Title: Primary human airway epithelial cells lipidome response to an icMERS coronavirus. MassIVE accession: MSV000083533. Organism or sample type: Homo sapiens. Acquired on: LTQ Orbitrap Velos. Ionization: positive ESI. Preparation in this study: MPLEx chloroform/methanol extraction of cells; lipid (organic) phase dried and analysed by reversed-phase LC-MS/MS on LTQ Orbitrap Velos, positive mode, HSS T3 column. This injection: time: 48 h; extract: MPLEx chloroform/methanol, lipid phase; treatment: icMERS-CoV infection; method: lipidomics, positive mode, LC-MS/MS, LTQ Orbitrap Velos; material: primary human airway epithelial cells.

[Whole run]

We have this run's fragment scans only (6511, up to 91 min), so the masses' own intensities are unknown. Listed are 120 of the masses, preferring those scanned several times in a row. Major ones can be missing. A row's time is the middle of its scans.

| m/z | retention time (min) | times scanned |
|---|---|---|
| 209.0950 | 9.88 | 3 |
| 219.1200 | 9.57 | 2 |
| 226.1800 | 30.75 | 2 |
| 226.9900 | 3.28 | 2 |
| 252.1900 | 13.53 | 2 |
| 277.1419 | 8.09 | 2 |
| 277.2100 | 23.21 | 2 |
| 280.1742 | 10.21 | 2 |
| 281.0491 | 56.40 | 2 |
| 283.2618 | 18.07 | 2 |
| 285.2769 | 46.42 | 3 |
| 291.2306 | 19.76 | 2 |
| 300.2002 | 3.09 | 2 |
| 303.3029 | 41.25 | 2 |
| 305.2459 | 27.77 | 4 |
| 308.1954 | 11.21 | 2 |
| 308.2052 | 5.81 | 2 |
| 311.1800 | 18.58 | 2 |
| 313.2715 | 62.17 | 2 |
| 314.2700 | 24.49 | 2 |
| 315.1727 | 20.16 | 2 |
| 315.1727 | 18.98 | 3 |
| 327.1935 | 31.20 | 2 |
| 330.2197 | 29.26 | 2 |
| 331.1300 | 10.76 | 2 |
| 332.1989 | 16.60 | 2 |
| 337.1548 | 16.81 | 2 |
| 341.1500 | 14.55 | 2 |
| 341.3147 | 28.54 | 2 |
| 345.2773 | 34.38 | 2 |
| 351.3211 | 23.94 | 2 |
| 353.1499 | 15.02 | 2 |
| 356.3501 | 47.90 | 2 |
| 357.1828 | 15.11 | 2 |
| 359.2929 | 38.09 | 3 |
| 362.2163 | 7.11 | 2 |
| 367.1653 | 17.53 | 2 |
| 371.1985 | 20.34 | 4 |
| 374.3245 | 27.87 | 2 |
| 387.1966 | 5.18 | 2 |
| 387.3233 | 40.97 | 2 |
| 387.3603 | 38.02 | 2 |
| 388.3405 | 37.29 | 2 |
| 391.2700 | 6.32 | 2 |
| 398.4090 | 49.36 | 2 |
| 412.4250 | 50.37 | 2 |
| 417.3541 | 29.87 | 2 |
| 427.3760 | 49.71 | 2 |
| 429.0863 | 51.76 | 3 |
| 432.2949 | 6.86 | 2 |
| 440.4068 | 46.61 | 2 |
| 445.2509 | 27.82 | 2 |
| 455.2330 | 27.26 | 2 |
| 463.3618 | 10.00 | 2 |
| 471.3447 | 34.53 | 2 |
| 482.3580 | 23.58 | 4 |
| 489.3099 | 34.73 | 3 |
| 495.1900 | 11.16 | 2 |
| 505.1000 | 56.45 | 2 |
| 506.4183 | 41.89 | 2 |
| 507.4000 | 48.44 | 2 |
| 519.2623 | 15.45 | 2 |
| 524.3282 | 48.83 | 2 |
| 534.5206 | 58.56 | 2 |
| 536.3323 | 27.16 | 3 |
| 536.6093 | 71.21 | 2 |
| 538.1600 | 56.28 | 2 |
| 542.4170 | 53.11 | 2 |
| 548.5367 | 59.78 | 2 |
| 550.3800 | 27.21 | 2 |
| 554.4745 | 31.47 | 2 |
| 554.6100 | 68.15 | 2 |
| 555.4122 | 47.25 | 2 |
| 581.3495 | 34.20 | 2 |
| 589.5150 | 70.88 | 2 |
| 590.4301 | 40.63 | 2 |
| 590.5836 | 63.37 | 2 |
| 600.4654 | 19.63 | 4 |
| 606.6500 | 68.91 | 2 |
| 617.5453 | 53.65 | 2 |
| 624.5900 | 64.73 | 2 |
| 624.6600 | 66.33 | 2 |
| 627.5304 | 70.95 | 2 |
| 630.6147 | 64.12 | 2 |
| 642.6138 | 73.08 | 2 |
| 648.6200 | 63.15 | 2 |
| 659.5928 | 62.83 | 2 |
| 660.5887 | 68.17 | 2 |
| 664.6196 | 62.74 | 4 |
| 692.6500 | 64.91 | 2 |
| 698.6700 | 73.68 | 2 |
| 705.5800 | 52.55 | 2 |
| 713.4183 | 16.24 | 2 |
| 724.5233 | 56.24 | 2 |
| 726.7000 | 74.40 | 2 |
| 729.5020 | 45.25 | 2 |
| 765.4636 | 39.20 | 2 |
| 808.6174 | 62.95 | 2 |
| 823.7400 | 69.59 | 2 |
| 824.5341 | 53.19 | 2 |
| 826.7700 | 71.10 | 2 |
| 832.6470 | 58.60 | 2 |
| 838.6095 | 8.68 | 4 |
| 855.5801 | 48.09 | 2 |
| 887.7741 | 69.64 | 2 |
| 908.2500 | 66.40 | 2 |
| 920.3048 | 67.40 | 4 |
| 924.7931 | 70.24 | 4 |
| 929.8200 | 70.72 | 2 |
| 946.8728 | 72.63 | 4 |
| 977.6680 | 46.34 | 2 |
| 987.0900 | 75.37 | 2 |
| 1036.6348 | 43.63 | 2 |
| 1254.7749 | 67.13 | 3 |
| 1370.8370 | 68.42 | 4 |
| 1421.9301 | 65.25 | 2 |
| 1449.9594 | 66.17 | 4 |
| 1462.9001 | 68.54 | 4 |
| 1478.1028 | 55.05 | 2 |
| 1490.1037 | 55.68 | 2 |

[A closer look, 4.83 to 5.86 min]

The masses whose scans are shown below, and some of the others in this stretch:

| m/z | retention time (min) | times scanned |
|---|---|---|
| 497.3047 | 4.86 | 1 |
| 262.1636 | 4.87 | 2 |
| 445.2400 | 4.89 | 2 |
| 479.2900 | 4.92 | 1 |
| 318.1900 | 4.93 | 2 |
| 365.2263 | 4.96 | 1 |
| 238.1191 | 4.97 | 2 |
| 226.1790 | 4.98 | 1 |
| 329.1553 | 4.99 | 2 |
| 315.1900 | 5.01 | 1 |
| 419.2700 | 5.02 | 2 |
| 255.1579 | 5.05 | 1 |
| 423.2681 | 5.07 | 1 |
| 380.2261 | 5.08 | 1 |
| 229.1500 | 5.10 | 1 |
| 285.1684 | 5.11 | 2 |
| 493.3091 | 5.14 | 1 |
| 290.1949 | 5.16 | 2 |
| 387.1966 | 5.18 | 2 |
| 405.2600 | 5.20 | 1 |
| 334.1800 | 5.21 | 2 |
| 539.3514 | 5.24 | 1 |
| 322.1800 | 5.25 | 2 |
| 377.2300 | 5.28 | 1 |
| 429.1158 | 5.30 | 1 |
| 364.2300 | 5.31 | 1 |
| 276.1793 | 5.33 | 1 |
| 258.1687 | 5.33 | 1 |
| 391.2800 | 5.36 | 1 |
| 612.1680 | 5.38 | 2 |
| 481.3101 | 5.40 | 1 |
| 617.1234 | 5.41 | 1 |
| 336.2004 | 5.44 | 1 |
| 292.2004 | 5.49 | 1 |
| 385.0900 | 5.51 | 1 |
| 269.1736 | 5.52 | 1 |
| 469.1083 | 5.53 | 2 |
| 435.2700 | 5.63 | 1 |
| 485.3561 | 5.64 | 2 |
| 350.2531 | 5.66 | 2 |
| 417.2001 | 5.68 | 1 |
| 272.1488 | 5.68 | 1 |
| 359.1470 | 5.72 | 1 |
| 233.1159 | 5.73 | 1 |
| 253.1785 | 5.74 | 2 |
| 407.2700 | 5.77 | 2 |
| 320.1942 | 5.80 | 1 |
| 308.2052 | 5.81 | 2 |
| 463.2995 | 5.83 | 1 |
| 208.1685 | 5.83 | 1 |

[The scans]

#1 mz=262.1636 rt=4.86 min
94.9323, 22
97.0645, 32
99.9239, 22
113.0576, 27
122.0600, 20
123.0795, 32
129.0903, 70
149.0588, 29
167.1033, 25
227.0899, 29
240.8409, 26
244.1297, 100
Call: Best ion formula, uncertain: C12H24NO5+. This spectrum alone may not be enough to confirm it.
Peaks:
- 97.0645: C6H9O+
- 123.0795: C8H11O+
- 129.0903: C7H13O2+
- 149.0588: C9H9O2+

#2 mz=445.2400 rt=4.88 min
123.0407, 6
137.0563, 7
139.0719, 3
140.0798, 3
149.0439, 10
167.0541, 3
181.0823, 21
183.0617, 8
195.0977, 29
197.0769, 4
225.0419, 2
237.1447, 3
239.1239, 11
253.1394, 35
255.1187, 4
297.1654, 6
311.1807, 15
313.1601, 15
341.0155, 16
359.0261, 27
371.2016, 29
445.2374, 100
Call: Best ion formula, uncertain: C20H38NaO9+.
Peaks:
- 123.0407: C5H8NaO2+
- 137.0563: C6H10NaO2+
- 139.0719: C6H12NaO2+
- 149.0439: C5H9O5+
- 167.0541: C5H11O6+
- 181.0823: C8H14NaO3+
- 183.0617: C7H12NaO4+
- 195.0977: C9H16NaO3+
- 197.0769: C8H14NaO4+
- 237.1447: C12H22NaO3+
- 239.1239: C11H20NaO4+
- 253.1394: C12H22NaO4+
- 255.1187: C11H20NaO5+
- 297.1654: C14H26NaO5+
- 311.1807: C15H28NaO5+
- 313.1601: C14H26NaO6+
- 371.2016: C17H32NaO7+
- 445.2374: C20H38NaO9+ precursor

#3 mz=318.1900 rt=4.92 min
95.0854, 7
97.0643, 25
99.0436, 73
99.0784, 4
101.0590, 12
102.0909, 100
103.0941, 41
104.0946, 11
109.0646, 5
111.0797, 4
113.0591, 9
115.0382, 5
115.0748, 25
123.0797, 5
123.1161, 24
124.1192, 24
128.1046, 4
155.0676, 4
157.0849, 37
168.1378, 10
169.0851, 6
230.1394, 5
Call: Best ion formula, uncertain: C15H28NO6+.
Peaks:
- 95.0854: C7H11+
- 97.0643: C6H9O+
- 99.0436: C5H7O2+
- 101.0590: C5H9O2+
- 109.0646: C7H9O+
- 113.0591: C6H9O2+
- 115.0382: C5H7O3+
- 115.0748: C6H11O2+
- 123.0797: C8H11O+
- 123.1161: C9H15+
- 157.0849: C8H13O3+
- 168.1378: C10H18NO+
- 169.0851: C9H13O3+

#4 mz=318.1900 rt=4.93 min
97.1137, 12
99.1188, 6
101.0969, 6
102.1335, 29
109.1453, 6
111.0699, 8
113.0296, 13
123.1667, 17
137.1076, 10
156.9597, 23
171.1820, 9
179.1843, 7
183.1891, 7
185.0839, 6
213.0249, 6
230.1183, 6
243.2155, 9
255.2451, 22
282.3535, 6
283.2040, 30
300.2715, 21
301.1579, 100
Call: Not annotated.

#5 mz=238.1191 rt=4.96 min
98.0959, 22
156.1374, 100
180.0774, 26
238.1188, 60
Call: Ranked ion formulas (unconfirmed): C9H21NO4P+ 0.31. Small ions: 98.0959 C6H12N+.

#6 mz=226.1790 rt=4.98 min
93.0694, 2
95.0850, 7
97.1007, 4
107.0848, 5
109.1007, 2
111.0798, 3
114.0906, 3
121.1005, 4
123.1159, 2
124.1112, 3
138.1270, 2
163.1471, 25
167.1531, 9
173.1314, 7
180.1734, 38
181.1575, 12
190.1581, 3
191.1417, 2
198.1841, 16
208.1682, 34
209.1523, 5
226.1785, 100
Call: Composition C13H24NO2+; not identified further.
Peaks:
- 93.0694: C7H9+
- 95.0850: C7H11+
- 97.1007: C7H13+
- 107.0848: C8H11+
- 109.1007: C8H13+
- 111.0798: C7H11O+
- 114.0906: C6H12NO+
- 121.1005: C9H13+
- 123.1159: C9H15+
- 124.1112: C8H14N+
- 138.1270: C9H16N+
- 163.1471: C12H19+
- 173.1314: C13H17+
- 180.1734: C12H22N+
- 181.1575: C12H21O+
- 190.1581: C13H20N+
- 191.1417: C13H19O+
- 198.1841: C12H24NO+
- 208.1682: C13H22NO+
- 209.1523: C13H21O2+
- 226.1785: C13H24NO2+ precursor

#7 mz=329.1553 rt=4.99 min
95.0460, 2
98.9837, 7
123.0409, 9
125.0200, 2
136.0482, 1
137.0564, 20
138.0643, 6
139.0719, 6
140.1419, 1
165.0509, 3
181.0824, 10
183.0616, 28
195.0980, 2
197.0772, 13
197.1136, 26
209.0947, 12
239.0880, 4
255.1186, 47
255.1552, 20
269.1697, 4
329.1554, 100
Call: Ranked ion formulas (unconfirmed): C14H26NaO7+ 0.09. Precursor loses C2H2O3 to 255.1552, C5H8O4 to 197.1136.

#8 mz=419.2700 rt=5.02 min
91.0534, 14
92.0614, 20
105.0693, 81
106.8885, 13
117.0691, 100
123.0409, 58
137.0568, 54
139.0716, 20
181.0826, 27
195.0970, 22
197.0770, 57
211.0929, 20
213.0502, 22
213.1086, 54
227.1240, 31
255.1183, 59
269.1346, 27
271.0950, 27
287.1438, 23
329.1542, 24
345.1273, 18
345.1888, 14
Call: Small ions: 117.0691 C9H9+, 105.0693 C8H9+, 91.0534 C7H7+.

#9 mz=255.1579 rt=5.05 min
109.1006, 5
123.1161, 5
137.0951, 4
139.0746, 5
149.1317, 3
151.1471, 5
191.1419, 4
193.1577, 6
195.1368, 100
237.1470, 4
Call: Composition C14H23O4+; not identified further.
Peaks:
- 109.1006: C8H13+
- 123.1161: C9H15+
- 137.0951: C9H13O+
- 139.0746: C8H11O2+
- 151.1471: C11H19+
- 191.1419: C13H19O+
- 193.1577: C13H21O+
- 195.1368: C12H19O2+

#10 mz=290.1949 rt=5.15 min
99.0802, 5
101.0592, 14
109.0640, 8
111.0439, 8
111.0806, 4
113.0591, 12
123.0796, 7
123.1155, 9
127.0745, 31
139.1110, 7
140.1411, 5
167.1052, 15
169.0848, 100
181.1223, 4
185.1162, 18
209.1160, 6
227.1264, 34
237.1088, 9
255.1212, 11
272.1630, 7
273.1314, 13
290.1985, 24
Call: Best ion formula, uncertain: C14H28NO5+.

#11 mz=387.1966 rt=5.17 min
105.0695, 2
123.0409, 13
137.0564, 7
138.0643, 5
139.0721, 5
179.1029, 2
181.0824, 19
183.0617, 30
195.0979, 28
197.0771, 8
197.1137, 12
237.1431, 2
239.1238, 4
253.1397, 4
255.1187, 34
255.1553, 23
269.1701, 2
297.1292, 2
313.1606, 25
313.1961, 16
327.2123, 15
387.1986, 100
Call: Ion C17H32NaO8+, likely [M+Na]+ of C17H32O8; structure open.
Peaks:
- 105.0695: C8H9+
- 123.0409: C5H8NaO2+
- 137.0564: C6H10NaO2+
- 139.0721: C6H12NaO2+
- 179.1029: C9H16NaO2+
- 181.0824: C8H14NaO3+
- 183.0617: C7H12NaO4+
- 195.0979: C9H16NaO3+
- 197.0771: C8H14NaO4+
- 197.1137: C9H18NaO3+
- 239.1238: C11H20NaO4+
- 253.1397: C12H22NaO4+
- 255.1187: C11H20NaO5+
- 255.1553: C12H24NaO4+
- 269.1701: C13H26NaO4+
- 297.1292: C13H22NaO6+
- 313.1606: C14H26NaO6+
- 313.1961: C15H30NaO5+
- 387.1986: C17H32NaO8+ precursor

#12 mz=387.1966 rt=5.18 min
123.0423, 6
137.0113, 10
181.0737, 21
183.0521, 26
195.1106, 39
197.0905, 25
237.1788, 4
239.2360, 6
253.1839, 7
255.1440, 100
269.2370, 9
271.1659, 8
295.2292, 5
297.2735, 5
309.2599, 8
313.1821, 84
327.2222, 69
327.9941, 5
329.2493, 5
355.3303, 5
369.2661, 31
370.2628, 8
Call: Best ion formula, uncertain: C17H32NaO8+. A better scan would help confirm this. Much of the strong signal is not assigned to this ion.

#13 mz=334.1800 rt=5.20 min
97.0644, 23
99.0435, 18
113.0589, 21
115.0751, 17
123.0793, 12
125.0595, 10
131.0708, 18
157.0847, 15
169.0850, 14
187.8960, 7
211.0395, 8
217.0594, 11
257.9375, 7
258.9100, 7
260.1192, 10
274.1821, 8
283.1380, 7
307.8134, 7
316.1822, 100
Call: Small ions: 125.0595 C7H9O2+, 115.0751 C6H11O2+, 97.0644 C6H9O+.

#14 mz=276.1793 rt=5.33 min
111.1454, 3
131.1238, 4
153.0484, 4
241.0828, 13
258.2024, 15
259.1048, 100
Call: Composition C13H26NO5+; not identified further. Another ion of the same compound would help confirm this. Much of the strong signal is not assigned to this ion.

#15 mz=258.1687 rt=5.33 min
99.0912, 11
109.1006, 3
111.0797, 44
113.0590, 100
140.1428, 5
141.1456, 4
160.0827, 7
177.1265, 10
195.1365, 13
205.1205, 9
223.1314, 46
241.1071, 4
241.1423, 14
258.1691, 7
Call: Composition C13H24NO4+; not identified further.
Peaks:
- 111.0797: C7H11O+
- 113.0590: C6H9O2+
- 177.1265: C12H17O+
- 195.1365: C12H19O2+
- 205.1205: C13H17O2+
- 223.1314: C13H19O3+
- 241.1423: C13H21O4+
- 258.1691: C13H24NO4+ precursor

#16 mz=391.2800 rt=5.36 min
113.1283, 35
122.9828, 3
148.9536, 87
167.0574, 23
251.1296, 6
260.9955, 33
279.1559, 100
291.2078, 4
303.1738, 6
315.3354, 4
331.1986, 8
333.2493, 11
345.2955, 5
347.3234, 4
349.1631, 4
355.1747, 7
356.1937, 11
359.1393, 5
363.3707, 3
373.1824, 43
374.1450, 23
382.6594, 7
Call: Best ion formula, uncertain: C22H40NaO4+. Much of the strong signal is not assigned to this ion.

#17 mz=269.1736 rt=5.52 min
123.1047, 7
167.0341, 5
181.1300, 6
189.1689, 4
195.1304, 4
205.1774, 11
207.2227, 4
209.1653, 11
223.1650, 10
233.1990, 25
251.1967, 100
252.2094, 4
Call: Composition C15H25O4+; not identified further. A better scan would help confirm this. Much of the strong signal is not assigned to this ion.

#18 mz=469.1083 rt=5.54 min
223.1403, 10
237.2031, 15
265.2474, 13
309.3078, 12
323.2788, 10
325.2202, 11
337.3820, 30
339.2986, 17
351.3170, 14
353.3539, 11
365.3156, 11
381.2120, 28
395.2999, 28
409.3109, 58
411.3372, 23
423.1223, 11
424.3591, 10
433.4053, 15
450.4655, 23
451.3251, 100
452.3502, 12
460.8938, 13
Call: Best ion formula, uncertain: C22H22NaO10+.

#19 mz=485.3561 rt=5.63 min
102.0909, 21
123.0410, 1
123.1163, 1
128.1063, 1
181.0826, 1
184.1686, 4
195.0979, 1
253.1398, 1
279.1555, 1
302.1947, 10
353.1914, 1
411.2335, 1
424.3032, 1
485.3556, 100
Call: [M+H]+ of C26H48N2O6, probably CC1(C)CC(OC(=O)CCC(=O)OC2CC(C)(C)N(CCO)C(C)(C)C2)CC(C)(C)N1CCO.
Peaks:
- 102.0909: C5H12NO+
- 123.1163: C9H15+
- 128.1063: C7H14NO+
- 184.1686: C11H22NO+
- 302.1947: C15H28NO5+
- 485.3556: C26H49N2O6+ precursor
Ranked candidates for C26H48N2O6 [M+H]+:
- CC1(C)CC(OC(=O)CCC(=O)OC2CC(C)(C)N(CCO)C(C)(C)C2)CC(C)(C)N1CCO: 0.70
- CCON1C(C)(C)CC(OC(=O)CCC(=O)OC2CC(C)(C)N(OCC)C(C)(C)C2)CC1(C)C: 0.04
- none of these: 0.26

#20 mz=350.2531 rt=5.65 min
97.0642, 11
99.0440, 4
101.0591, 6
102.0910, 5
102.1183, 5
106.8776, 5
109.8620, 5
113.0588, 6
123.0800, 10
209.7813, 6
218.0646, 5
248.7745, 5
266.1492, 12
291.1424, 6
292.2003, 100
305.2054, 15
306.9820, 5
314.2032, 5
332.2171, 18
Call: Small ions: 123.0800 C8H11O+, 102.0910 C5H12NO+.

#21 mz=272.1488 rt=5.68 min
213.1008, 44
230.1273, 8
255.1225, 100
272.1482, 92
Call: Ion C14H18N5O+, likely [M+H]+ of C14H17N5O; structure open.
Peaks:
- 213.1008: C13H13N2O+
- 230.1273: C13H16N3O+
- 255.1225: C14H15N4O+
- 272.1482: C14H18N5O+ precursor

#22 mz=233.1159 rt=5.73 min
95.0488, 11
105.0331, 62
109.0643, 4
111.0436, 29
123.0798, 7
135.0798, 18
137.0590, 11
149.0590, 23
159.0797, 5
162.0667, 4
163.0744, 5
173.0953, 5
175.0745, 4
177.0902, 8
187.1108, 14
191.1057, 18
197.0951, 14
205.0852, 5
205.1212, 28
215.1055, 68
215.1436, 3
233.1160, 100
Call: Composition C14H17O3+; not identified further.
Peaks:
- 95.0488: C6H7O+
- 105.0331: C7H5O+
- 109.0643: C7H9O+
- 111.0436: C6H7O2+
- 123.0798: C8H11O+
- 135.0798: C9H11O+
- 137.0590: C8H9O2+
- 149.0590: C9H9O2+
- 159.0797: C11H11O+
- 163.0744: C10H11O2+
- 173.0953: C12H13O+
- 175.0745: C11H11O2+
- 177.0902: C11H13O2+
- 187.1108: C13H15O+
- 191.1057: C12H15O2+
- 197.0951: C14H13O+
- 205.0852: C12H13O3+
- 205.1212: C13H17O2+
- 215.1055: C14H15O2+
- 233.1160: C14H17O3+ precursor

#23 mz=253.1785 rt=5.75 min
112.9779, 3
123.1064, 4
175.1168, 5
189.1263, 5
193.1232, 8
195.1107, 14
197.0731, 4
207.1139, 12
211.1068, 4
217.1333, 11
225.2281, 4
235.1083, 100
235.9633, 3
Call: Composition C15H25O3+; not identified further. A better scan would help confirm this. Much of the strong signal is not assigned to this ion.

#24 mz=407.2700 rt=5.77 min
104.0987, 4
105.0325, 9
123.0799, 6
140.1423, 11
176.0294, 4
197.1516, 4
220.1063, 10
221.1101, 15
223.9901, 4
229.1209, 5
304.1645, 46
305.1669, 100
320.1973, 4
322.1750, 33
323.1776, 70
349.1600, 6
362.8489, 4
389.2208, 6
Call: Small ions: 140.1423 C9H18N+, 123.0799 C8H11O+.

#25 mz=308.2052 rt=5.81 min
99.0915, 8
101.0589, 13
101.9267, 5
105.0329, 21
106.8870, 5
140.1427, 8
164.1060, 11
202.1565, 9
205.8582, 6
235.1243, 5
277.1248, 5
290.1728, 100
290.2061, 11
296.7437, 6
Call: Small ions: 140.1427 C9H18N+, 99.0915 C5H11N2+.

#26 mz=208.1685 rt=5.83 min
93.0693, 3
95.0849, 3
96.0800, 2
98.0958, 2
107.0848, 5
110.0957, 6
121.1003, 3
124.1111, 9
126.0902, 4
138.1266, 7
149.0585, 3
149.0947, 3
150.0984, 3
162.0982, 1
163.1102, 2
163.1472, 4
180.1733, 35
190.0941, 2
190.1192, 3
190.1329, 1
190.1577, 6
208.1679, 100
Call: Composition C13H22NO+; not identified further.
Peaks:
- 93.0693: C7H9+
- 95.0849: C7H11+
- 96.0800: C6H10N+
- 98.0958: C6H12N+
- 107.0848: C8H11+
- 110.0957: C7H12N+
- 121.1003: C9H13+
- 124.1111: C8H14N+
- 126.0902: C7H12NO+
- 138.1266: C9H16N+
- 149.0947: C10H13O+
- 163.1102: C11H15O+
- 163.1472: C12H19+
- 180.1733: C12H22N+
- 190.1577: C13H20N+
- 208.1679: C13H22NO+ precursor

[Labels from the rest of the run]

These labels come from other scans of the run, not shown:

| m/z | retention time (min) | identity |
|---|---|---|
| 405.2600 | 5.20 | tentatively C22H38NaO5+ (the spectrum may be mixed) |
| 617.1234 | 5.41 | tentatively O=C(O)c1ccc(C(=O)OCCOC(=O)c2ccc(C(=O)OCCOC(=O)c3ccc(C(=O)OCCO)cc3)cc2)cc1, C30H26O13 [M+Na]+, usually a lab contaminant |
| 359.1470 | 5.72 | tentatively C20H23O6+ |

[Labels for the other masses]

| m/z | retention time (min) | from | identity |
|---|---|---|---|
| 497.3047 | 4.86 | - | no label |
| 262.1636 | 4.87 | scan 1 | tentatively C12H24NO5+ |
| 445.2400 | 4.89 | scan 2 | tentatively C20H38NaO9+ |
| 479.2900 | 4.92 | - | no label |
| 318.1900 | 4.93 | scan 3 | tentatively C15H28NO6+ |
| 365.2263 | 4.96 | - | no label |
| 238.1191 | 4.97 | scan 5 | no label |
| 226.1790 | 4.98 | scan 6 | C13H24NO2+ |
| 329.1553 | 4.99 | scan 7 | no label |
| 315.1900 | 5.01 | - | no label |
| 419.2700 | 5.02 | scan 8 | no label |
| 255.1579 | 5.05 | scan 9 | C14H23O4+ |
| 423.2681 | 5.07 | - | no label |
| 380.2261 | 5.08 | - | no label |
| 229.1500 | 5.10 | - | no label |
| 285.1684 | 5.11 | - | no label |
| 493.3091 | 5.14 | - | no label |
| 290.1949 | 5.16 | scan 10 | tentatively C14H28NO5+ |
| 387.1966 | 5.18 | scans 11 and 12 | probably C17H32O8 [M+Na]+ |
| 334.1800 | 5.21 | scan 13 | no label |
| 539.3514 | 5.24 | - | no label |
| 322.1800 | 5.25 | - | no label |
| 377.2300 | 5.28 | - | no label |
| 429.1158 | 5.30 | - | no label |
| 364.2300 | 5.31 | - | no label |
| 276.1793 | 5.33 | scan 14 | probably C13H26NO5+ (the spectrum may be mixed) |
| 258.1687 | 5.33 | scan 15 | C13H24NO4+ |
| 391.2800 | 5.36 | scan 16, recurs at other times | tentatively C22H40NaO4+ (the spectrum may be mixed) (perhaps background, or a peak's tail) |
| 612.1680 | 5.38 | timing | probably [M+NH4]+ of the molecule that gives 617.1234 (C30H26O13), usually a lab contaminant |
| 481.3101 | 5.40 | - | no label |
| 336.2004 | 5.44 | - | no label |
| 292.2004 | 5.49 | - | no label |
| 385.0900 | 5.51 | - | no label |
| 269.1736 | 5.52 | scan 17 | probably C15H25O4+ (the spectrum may be mixed) |
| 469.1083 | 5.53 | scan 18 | tentatively C22H22NaO10+ |
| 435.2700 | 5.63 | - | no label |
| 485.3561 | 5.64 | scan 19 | likely CC1(C)CC(OC(=O)CCC(=O)OC2CC(C)(C)N(CCO)C(C)(C)C2)CC(C)(C)N1CCO, C26H48N2O6 [M+H]+, usually a lab contaminant |
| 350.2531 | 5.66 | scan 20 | no label |
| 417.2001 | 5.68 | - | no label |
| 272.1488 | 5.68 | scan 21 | probably C14H17N5O [M+H]+ |
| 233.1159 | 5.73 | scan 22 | C14H17O3+ |
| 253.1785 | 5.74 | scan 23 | probably C15H25O3+ (the spectrum may be mixed) |
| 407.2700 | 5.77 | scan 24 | no label |
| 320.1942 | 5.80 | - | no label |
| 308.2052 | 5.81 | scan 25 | no label |
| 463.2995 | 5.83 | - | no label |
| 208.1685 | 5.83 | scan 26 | C13H22NO+ |

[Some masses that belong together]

- At 5.41 min, 2 masses probably come from one molecule, tentatively O=C(O)c1ccc(C(=O)OCCOC(=O)c2ccc(C(=O)OCCOC(=O)c3ccc(C(=O)OCCO)cc3)cc2)cc1 (C30H26O13), usually a lab contaminant: 617.1234 [M+Na]+ and 612.1680 [M+NH4]+.